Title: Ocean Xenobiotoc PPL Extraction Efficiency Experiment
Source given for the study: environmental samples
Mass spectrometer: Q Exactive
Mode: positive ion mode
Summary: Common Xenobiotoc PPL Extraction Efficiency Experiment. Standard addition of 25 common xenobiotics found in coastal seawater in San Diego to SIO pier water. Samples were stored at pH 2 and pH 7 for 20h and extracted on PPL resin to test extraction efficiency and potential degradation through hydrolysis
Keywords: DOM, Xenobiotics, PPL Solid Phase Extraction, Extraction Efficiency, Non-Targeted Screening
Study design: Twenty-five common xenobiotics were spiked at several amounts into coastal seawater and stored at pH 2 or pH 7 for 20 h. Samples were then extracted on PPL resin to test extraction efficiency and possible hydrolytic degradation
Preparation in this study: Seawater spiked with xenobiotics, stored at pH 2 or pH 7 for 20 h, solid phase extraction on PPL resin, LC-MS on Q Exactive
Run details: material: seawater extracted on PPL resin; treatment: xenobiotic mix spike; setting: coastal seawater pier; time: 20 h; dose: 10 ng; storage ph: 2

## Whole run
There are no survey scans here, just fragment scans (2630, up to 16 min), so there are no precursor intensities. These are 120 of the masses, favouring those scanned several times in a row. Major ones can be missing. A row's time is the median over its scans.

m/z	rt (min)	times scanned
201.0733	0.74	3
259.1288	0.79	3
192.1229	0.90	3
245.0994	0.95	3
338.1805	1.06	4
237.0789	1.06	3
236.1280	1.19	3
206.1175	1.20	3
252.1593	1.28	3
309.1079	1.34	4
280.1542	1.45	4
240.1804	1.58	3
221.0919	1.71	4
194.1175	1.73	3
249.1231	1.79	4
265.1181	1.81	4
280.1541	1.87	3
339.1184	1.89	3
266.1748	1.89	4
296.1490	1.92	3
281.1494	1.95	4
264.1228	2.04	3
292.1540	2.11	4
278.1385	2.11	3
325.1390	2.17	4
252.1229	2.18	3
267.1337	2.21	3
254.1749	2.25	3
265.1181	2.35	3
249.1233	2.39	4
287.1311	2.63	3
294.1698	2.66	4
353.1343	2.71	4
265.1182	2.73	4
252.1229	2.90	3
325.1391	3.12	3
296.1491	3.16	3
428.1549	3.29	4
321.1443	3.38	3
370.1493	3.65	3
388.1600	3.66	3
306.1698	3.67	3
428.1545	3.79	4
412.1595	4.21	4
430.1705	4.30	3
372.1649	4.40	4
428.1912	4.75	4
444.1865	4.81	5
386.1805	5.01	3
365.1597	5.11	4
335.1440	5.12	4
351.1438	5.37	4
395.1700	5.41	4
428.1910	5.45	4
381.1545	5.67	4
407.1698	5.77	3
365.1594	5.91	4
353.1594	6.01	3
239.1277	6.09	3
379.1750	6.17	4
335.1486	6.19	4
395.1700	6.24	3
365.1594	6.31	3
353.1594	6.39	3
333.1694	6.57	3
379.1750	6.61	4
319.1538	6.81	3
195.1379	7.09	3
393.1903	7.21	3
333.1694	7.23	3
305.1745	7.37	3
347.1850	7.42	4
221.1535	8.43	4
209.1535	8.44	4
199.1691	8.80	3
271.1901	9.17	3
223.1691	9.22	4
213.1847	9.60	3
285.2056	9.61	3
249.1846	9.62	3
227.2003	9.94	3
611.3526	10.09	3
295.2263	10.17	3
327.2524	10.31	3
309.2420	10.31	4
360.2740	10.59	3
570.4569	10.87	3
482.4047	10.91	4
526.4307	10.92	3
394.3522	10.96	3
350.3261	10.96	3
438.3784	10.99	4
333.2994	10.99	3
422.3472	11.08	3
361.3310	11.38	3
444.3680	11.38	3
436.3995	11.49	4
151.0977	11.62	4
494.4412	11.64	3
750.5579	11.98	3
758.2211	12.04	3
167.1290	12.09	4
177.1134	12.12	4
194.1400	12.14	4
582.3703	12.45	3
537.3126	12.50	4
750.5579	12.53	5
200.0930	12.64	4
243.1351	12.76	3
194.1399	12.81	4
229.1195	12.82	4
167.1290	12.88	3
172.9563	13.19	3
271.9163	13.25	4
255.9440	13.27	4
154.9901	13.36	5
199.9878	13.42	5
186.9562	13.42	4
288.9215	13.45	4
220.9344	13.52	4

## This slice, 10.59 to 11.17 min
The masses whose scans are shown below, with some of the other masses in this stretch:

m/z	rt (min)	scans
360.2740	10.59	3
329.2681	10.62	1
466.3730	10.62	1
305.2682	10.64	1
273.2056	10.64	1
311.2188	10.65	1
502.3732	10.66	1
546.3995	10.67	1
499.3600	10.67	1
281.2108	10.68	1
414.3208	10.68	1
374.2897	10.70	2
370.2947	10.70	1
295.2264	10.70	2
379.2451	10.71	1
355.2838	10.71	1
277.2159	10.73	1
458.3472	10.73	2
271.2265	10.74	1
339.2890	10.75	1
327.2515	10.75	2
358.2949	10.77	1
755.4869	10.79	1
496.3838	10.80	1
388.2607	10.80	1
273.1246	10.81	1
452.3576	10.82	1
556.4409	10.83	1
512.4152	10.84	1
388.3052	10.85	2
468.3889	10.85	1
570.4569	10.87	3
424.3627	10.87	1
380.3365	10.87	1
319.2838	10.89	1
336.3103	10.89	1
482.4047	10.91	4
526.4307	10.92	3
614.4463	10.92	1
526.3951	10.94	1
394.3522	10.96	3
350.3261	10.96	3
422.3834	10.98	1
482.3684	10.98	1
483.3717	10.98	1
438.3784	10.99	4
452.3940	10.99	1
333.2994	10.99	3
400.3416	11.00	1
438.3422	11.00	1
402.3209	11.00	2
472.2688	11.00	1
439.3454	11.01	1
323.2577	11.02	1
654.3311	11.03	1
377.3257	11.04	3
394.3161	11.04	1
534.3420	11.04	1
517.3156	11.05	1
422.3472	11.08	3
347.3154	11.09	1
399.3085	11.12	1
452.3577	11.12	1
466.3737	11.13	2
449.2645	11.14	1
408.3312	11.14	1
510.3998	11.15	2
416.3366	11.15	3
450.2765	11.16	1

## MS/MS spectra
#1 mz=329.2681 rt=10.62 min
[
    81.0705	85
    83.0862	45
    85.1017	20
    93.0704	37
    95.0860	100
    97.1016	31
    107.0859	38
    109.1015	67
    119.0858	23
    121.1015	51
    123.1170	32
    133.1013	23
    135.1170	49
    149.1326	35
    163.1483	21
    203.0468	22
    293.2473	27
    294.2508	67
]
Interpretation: Mass differences fit 2 H2O to 293.2473. Small ions: 121.1015 C9H13+, 109.1015 C8H13+, 95.0860 C7H11+, 83.0862 C6H11+, 81.0705 C6H9+. No formula scored well. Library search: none.

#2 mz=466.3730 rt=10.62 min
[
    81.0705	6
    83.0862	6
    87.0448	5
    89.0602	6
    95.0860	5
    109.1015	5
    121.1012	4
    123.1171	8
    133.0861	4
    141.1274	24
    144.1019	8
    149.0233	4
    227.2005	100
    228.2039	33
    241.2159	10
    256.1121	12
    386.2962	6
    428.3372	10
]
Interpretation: Small ions: 144.1019 C7H14NO2+, 141.1274 C9H17O+, 123.1171 C9H15+, 89.0602 C4H9O2+, 83.0862 C6H11+. No formula scored well. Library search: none.

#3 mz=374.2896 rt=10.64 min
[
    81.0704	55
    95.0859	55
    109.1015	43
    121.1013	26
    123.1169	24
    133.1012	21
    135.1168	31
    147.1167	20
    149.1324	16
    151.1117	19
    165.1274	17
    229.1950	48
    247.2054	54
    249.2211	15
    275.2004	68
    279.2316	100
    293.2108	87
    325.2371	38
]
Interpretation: Assigned ions: 275.2004 C18H27O2+, 81.0704 C6H9+. Likely formula C20H36O5 ([M+NH4]+, ion C20H40NO5+). (p = 0.99)

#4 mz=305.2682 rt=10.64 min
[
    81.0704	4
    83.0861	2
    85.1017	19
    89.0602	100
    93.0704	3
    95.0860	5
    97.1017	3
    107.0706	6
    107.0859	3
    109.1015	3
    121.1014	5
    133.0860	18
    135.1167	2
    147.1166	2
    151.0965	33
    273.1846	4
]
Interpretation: [M+H]+ of C17H36O4; probably 2-[2-(2-undecoxyethoxy)ethoxy]ethanol, CCCCCCCCCCCOCCOCCOCCO or a near isomer. (p = 0.70) Class: Organooxygen compounds.

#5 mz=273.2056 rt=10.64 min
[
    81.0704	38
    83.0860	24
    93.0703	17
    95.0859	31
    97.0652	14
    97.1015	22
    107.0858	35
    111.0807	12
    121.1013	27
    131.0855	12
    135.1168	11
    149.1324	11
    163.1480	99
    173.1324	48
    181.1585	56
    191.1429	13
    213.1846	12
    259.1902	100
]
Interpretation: Mass differences fit C2H4O2 to 213.1846. Assigned product ions: 259.1902 C14H27O4+, 181.1585 C12H21O+, 173.1324 C13H17+, 163.1480 C12H19+. Likely formula C15H28O4 ([M+H]+, ion C15H29O4+). (p = 0.99). Class: Fatty Acyls.
Chance of each structure for C15H28O4 [M+H]+:
  Dimethyl brassylate, COC(=O)CCCCCCCCCCCC(=O)OC: 0.15
  none of these: 0.85

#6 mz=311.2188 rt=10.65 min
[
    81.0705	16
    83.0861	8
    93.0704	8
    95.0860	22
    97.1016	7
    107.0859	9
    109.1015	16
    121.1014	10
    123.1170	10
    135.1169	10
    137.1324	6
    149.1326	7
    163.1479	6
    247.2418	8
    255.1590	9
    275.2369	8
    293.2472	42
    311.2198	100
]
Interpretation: Assigned ions: 95.0860 C7H11+, 81.0705 C6H9+. Likely formula C16H32O4 ([M+Na]+, ion C16H32NaO4+). (p = 0.74)

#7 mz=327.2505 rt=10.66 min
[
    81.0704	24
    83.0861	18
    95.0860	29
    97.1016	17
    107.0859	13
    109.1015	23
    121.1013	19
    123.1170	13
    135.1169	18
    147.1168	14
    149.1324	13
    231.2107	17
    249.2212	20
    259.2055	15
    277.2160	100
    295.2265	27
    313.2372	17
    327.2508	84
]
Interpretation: Mass differences fit CH4O to 295.2265. The ion is C17H36NaO4+. (p = 0.98) Class: Organooxygen compounds. This ion alone may not settle the call.

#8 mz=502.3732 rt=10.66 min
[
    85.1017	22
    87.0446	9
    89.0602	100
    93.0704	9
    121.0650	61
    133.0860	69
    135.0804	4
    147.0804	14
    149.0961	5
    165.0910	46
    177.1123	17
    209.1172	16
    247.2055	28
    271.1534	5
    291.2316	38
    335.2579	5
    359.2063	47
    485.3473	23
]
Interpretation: Mass differences fit NH3 to 485.3473. Likely formula C27H48O7 ([M+NH4]+, ion C27H52NO7+). (p = 1.00). Class: Benzene and substituted derivatives.
Chance of each structure for C27H48O7 [M+NH4]+:
  CCCCCCC(C)(C)c1ccc(OCCOCCOCCOCCOCCOCCO)cc1: 0.21
  CCCCCCCCCc1ccc(OCCOCCOCCOCCOCCOCCO)cc1: 0.14
  none of these: 0.65

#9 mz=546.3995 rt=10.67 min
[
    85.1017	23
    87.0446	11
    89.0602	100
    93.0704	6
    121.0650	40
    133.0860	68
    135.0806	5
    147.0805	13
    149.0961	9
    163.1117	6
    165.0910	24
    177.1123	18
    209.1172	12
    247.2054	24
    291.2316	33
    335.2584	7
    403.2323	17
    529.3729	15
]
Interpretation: Assigned ions: 247.2054 C17H27O+, 165.0910 C10H13O2+, 121.0650 C8H9O+, 85.1017 C6H13+. Tentatively CCCCCCCCCc1ccc(OCCOCCOCCOCCOCCOCCOCCO)cc1 or a related isomer (C29H52O8, [M+NH4]+). (p = 0.52). Class: Benzene and substituted derivatives.
Chance of each structure for C29H52O8 [M+NH4]+:
  CCCCCCCCCc1ccc(OCCOCCOCCOCCOCCOCCOCCO)cc1: 0.22
  CCCCCCC(C)(C)c1ccc(OCCOCCOCCOCCOCCOCCOCCO)cc1: 0.18
  none of these: 0.60

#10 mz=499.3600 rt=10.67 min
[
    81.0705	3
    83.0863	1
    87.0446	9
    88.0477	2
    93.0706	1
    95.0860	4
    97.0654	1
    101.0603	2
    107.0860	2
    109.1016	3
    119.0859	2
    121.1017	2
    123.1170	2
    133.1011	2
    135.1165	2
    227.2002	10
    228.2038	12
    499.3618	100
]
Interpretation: Small ions: 121.1017 C9H13+, 109.1016 C8H13+, 95.0860 C7H11+, 87.0446 C4H7O2+, 81.0705 C6H9+. No formula scored well. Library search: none.

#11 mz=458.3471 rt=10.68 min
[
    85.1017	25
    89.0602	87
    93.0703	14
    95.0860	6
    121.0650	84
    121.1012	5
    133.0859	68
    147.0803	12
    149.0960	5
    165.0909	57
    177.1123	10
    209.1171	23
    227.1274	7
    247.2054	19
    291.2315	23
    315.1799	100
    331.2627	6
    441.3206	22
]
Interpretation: The ion is C25H48NO6+. (p = 1.00) Class: Benzene and substituted derivatives.

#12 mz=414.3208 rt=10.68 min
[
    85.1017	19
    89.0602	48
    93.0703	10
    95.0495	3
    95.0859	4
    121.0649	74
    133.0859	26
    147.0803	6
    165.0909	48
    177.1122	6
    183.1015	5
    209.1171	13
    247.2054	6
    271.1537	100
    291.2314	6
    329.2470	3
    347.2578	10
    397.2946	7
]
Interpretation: The ion is C23H44NO5+. (p = 1.00)

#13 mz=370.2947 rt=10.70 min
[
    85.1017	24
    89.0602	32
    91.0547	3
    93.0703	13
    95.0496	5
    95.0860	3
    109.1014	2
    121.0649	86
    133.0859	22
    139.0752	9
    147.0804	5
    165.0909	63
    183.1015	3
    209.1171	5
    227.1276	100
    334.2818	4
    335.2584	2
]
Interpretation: Assigned product ions: 227.1276 C12H19O4+, 165.0909 C10H13O2+, 121.0649 C8H9O+. Likely formula C21H36O4 ([M+NH4]+, ion C21H40NO4+). (p = 0.99).
Chance of each structure for C21H36O4 [M+NH4]+:
  CCCCCCC(C)(C)c1ccc(OCCOCCOCCO)cc1: 0.29
  none of these: 0.71

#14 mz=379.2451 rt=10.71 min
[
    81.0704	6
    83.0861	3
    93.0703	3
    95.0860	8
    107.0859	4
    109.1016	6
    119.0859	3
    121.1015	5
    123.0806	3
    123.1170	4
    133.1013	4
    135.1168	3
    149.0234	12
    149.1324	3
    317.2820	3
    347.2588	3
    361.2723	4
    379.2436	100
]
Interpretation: Appears at about the same time as scan 3, and the two masses fit one molecule, C20H36O5, as [M+NH4]+ there and [M+Na]+ here. From this scan alone: Small ions: 149.0234 C8H5O3+, 121.1015 C9H13+, 109.1016 C8H13+, 95.0860 C7H11+, 81.0704 C6H9+. Often a marker: 149.0234 (phthalate); isomers are possible. Formula candidates: C20H36NaO5+ 0.11. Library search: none.

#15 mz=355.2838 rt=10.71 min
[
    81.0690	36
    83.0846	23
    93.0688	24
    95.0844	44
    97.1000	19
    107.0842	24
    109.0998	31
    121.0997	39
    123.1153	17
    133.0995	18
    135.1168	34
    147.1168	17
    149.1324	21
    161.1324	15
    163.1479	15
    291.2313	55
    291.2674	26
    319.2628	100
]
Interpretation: Mass differences fit 2 H2O to 319.2628. The ion is C21H39O4+. A better scan would help confirm this.

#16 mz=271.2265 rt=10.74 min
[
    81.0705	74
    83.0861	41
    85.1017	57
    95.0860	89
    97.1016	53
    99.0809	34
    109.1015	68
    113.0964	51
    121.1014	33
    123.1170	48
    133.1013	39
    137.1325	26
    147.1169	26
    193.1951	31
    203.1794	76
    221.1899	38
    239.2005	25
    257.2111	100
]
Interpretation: Likely formula C16H30O3 ([M+H]+, ion C16H31O3+). (p = 0.94)

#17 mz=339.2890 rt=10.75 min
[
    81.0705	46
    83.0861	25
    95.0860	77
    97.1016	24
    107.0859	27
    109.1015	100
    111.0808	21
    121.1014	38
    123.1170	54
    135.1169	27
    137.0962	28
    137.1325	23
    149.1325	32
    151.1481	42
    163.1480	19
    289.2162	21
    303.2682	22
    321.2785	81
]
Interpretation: Assigned product ions: 123.1170 C9H15+, 109.1015 C8H13+, 95.0860 C7H11+. The ion is C21H39O3+. (p = 0.99)

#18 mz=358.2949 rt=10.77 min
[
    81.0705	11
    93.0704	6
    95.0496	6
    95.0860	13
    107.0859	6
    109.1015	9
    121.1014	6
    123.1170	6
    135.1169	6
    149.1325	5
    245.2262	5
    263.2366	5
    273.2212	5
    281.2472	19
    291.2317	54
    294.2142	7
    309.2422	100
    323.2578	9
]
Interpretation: Likely formula C20H36O4 ([M+NH4]+, ion C20H40NO4+).

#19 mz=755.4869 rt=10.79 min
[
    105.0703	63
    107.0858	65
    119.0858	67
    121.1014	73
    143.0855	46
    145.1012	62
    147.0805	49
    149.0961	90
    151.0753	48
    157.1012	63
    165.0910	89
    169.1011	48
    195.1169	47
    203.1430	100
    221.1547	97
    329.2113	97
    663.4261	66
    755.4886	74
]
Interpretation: Small ions: 157.1012 C12H13+, 149.0961 C10H13O+, 121.1014 C9H13+, 119.0858 C9H11+, 107.0858 C8H11+. Formula candidates: C48H67O7+ 0.54; C41H72O10P+ 0.13. If right, neutral C48H66O7, [M+H]+. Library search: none.

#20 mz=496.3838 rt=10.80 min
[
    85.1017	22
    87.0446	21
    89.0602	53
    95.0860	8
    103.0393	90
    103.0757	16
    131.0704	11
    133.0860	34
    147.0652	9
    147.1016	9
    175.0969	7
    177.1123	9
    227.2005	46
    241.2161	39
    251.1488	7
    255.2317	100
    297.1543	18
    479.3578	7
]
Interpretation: Likely formula C25H50O8 ([M+NH4]+, ion C25H54NO8+). (p = 0.94). Class: Carboxylic acids and derivatives.
Chance of each structure for C25H50O8 [M+NH4]+:
  CCCCCCCCCCCCCOCCOCCOCCOCCOCCOCC(=O)O: 0.28
  none of these: 0.72

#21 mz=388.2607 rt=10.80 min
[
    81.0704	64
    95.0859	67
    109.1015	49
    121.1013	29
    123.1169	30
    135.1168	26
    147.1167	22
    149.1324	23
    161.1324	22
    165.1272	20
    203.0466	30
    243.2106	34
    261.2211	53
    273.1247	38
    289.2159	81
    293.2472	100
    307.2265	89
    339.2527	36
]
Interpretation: Likely formula C20H35O4P ([M+NH4]+, ion C20H39NO4P+). A better scan would help confirm this. (p = 0.76)

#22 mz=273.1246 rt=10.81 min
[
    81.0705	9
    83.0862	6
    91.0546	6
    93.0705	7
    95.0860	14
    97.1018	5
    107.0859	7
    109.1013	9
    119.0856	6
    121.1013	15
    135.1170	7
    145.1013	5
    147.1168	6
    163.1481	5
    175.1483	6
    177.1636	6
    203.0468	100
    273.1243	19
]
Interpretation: Small ions: 121.1013 C9H13+, 109.1013 C8H13+, 95.0860 C7H11+, 93.0705 C7H9+, 81.0705 C6H9+. Formula candidates: C13H22O4P+ 0.20. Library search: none.

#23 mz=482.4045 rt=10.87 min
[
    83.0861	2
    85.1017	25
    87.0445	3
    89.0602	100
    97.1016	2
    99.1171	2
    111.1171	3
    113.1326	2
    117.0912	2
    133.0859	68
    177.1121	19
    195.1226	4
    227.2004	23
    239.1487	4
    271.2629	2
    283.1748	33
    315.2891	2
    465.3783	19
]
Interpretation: Likely formula C25H52O7 ([M+NH4]+, ion C25H56NO7+). (p = 0.99) Class: Organooxygen compounds.

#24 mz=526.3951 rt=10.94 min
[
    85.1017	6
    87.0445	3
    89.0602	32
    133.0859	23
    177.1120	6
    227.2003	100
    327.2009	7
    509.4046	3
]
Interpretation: Tentatively CCCCCCCCCCCC(=O)OCCOCCOCCOCCOCCOCCOCCO or a related isomer (C26H52O9, [M+NH4]+). (p = 0.70) Class: Fatty Acyls.

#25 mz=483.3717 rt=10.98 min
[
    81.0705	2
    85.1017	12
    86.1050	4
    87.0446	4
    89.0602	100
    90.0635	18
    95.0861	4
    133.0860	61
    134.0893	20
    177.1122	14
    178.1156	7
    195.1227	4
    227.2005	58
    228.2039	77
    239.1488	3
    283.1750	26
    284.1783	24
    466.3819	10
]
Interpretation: Likely formula C24H48O8 ([M+NH4]+, ion C24H52NO8+). What was isolated is the M+1 isotope of that ion. (p = 0.92)

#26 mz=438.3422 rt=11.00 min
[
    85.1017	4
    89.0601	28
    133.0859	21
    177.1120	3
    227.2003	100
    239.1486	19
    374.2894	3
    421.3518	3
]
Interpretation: Likely formula C22H44O7 ([M+NH4]+, ion C22H48NO7+). (p = 0.98)

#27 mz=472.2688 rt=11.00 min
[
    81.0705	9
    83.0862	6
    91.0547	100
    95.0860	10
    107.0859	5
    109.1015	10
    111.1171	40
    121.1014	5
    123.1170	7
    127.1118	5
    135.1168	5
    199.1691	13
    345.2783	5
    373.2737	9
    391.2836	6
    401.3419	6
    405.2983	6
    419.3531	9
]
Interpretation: Likely formula C27H34O6 ([M+NH4]+, ion C27H38NO6+). (p = 0.91). Class: Benzene and substituted derivatives.
Chance of each structure for C27H34O6 [M+NH4]+:
  CC(C)C(=O)OCC(C)(C)C(OC(=O)c1ccccc1C(=O)OCc1ccccc1)C(C)C: 0.54
  CCC(OC(=O)c1ccccc1C(=O)OCc1ccccc1)C(C)C(C)(C)OC(=O)C(C)C: 0.03
  none of these: 0.43

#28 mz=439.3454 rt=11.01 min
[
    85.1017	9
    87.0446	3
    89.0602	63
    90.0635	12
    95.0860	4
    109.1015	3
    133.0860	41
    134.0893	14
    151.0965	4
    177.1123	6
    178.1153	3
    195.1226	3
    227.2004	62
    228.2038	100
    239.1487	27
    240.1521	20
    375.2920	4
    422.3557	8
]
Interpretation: Likely formula C22H44O7 ([M+NH4]+, ion C22H48NO7+). What was isolated is the M+1 isotope of that ion. (p = 0.90)

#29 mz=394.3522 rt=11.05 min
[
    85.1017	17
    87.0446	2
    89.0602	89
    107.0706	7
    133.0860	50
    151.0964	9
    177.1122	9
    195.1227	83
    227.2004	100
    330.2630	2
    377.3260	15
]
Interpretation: Mass differences fit NH3 to 377.3260. Likely formula C21H44O5 ([M+NH4]+, ion C21H48NO5+). (p = 0.93). Class: Organooxygen compounds.
Chance of each structure for C21H44O5 [M+NH4]+:
  2-[2-[2-(2-tridecoxyethoxy)ethoxy]ethoxy]ethanol, CCCCCCCCCCCCCOCCOCCOCCOCCO: 0.13
  2-[2-[2-(2-tridecan-7-yloxyethoxy)ethoxy]ethoxy]ethanol, CCCCCCC(CCCCCC)OCCOCCOCCOCCO: 0.06
  CCCCCCCCCCCC(C)OCCOCCOCCOCCO (in silico): 0.04
  none of these: 0.77

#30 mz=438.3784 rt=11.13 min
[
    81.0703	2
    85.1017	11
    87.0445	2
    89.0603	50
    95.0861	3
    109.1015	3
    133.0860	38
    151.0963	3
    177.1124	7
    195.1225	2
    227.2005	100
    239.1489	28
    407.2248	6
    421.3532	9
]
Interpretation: Likely formula C23H48O6 ([M+NH4]+, ion C23H52NO6+). (p = 0.93). Class: Organooxygen compounds.
Chance of each structure for C23H48O6 [M+NH4]+:
  2-[2-[2-[2-(2-tridecoxyethoxy)ethoxy]ethoxy]ethoxy]ethanol, CCCCCCCCCCCCCOCCOCCOCCOCCOCCO: 0.45
  none of these: 0.55

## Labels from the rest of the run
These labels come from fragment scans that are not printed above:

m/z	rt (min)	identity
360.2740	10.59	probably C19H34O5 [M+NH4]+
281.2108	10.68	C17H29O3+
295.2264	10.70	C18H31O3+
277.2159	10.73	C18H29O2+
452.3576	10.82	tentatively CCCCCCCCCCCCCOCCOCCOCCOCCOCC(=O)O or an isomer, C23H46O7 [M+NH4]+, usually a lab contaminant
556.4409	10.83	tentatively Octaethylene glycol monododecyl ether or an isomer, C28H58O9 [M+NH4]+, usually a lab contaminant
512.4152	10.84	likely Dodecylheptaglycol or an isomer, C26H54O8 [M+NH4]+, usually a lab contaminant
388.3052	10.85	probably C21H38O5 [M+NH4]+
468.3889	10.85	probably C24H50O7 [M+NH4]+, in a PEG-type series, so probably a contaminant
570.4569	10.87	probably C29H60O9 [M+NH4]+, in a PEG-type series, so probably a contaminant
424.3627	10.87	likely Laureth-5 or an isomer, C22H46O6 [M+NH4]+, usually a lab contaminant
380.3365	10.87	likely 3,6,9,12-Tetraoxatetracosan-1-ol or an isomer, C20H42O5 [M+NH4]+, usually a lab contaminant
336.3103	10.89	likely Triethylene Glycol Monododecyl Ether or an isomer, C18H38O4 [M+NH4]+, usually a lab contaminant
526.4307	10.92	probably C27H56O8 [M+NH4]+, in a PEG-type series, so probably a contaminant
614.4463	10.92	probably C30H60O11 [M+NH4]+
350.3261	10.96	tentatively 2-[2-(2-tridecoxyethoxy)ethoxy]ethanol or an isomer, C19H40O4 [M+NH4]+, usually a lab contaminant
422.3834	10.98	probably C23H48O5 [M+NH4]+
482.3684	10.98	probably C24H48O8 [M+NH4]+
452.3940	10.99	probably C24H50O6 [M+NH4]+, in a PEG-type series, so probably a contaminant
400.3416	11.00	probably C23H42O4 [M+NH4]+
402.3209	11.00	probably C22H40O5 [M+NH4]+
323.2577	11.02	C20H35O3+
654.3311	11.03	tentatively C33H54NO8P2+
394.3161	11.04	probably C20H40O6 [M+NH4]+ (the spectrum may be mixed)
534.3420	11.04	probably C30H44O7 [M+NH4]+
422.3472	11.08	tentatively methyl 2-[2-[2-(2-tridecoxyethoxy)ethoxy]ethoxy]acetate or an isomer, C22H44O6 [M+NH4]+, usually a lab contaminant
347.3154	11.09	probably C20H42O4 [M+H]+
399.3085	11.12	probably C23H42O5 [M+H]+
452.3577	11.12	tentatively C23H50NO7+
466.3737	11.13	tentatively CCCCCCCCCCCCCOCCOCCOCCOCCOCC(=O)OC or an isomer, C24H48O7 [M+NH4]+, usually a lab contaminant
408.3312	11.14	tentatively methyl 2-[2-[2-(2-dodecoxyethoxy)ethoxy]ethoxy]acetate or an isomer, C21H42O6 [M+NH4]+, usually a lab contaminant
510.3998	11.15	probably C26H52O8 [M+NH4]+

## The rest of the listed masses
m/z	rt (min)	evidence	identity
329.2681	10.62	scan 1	no label
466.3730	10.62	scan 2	no label
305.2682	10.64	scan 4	likely 2-[2-(2-undecoxyethoxy)ethoxy]ethanol or an isomer, C17H36O4 [M+H]+, usually a lab contaminant
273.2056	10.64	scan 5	probably C15H28O4 [M+H]+
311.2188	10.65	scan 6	probably C16H32O4 [M+Na]+
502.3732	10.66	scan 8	probably C27H48O7 [M+NH4]+, in a PEG-type series, so probably a contaminant
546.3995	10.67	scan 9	tentatively CCCCCCCCCc1ccc(OCCOCCOCCOCCOCCOCCOCCO)cc1 or an isomer, C29H52O8 [M+NH4]+, usually a lab contaminant
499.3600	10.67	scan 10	no label
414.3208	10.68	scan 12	C23H44NO5+, in a PEG-type series, so probably a contaminant
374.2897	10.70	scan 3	probably C20H36O5 [M+NH4]+
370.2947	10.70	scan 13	probably C21H36O4 [M+NH4]+, in a PEG-type series, so probably a contaminant
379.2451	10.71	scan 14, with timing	probably [M+Na]+ of the molecule that gives 374.2897 (C20H36O5)
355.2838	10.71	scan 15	probably C21H39O4+
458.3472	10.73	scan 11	C25H48NO6+, in a PEG-type series, so probably a contaminant
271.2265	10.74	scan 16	probably C16H30O3 [M+H]+
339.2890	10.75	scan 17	C21H39O3+
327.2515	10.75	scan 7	probably C17H36NaO4+
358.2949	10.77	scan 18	probably C20H36O4 [M+NH4]+
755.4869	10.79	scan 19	no label
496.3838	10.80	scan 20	probably C25H50O8 [M+NH4]+
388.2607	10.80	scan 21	probably C20H35O4P [M+NH4]+
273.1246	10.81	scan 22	no label
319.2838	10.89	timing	probably [M+H]+ of the molecule that gives 336.3103 (likely Triethylene Glycol Monododecyl Ether or an isomer), usually a lab contaminant
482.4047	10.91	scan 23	probably C25H52O7 [M+NH4]+, in a PEG-type series, so probably a contaminant
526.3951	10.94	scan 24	tentatively CCCCCCCCCCCC(=O)OCCOCCOCCOCCOCCOCCOCCO or an isomer, C26H52O9 [M+NH4]+, usually a lab contaminant
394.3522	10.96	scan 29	probably C21H44O5 [M+NH4]+, in a PEG-type series, so probably a contaminant
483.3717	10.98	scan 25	perhaps an isotope peak of C24H52NO8+
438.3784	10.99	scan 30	probably C23H48O6 [M+NH4]+, in a PEG-type series, so probably a contaminant
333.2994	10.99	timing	probably [M+H]+ of the molecule that gives 350.3261 (tentatively 2-[2-(2-tridecoxyethoxy)ethoxy]ethanol or an isomer), usually a lab contaminant
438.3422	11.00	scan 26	probably C22H44O7 [M+NH4]+
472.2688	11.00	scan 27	probably C27H34O6 [M+NH4]+
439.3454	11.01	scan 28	perhaps an isotope peak of C22H48NO7+
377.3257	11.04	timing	probably [M+H]+ of the molecule that gives 394.3522 (C21H44O5), in a PEG-type series, so probably a contaminant
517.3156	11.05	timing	probably [M+H]+ of the molecule that gives 534.3420 (C30H44O7)
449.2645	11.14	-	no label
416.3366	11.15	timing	probably [M+NH4]+ of the molecule that gives 399.3085 (C23H42O5)
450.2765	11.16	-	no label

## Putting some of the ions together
- At 10.70 min, 2 masses probably come from one molecule, C20H36O5: 374.2897 [M+NH4]+ and 379.2451 [M+Na]+.
- At 10.89 min, 2 masses probably come from one molecule, likely Triethylene Glycol Monododecyl Ether or an isomer (C18H38O4), usually a lab contaminant: 336.3103 [M+NH4]+ and 319.2838 [M+H]+.
- At 10.96 min, 2 masses probably come from one molecule, C21H44O5, in a PEG-type series, so probably a contaminant: 394.3522 [M+NH4]+ and 377.3257 [M+H]+.
- At 10.96 min, 2 masses probably come from one molecule, tentatively 2-[2-(2-tridecoxyethoxy)ethoxy]ethanol or an isomer (C19H40O4), usually a lab contaminant: 350.3261 [M+NH4]+ and 333.2994 [M+H]+.
- At 11.04 min, 2 masses probably come from one molecule, C30H44O7: 534.3420 [M+NH4]+ and 517.3156 [M+H]+.
- At 11.12 min, 2 masses probably come from one molecule, C23H42O5: 399.3085 [M+H]+ and 416.3366 [M+NH4]+.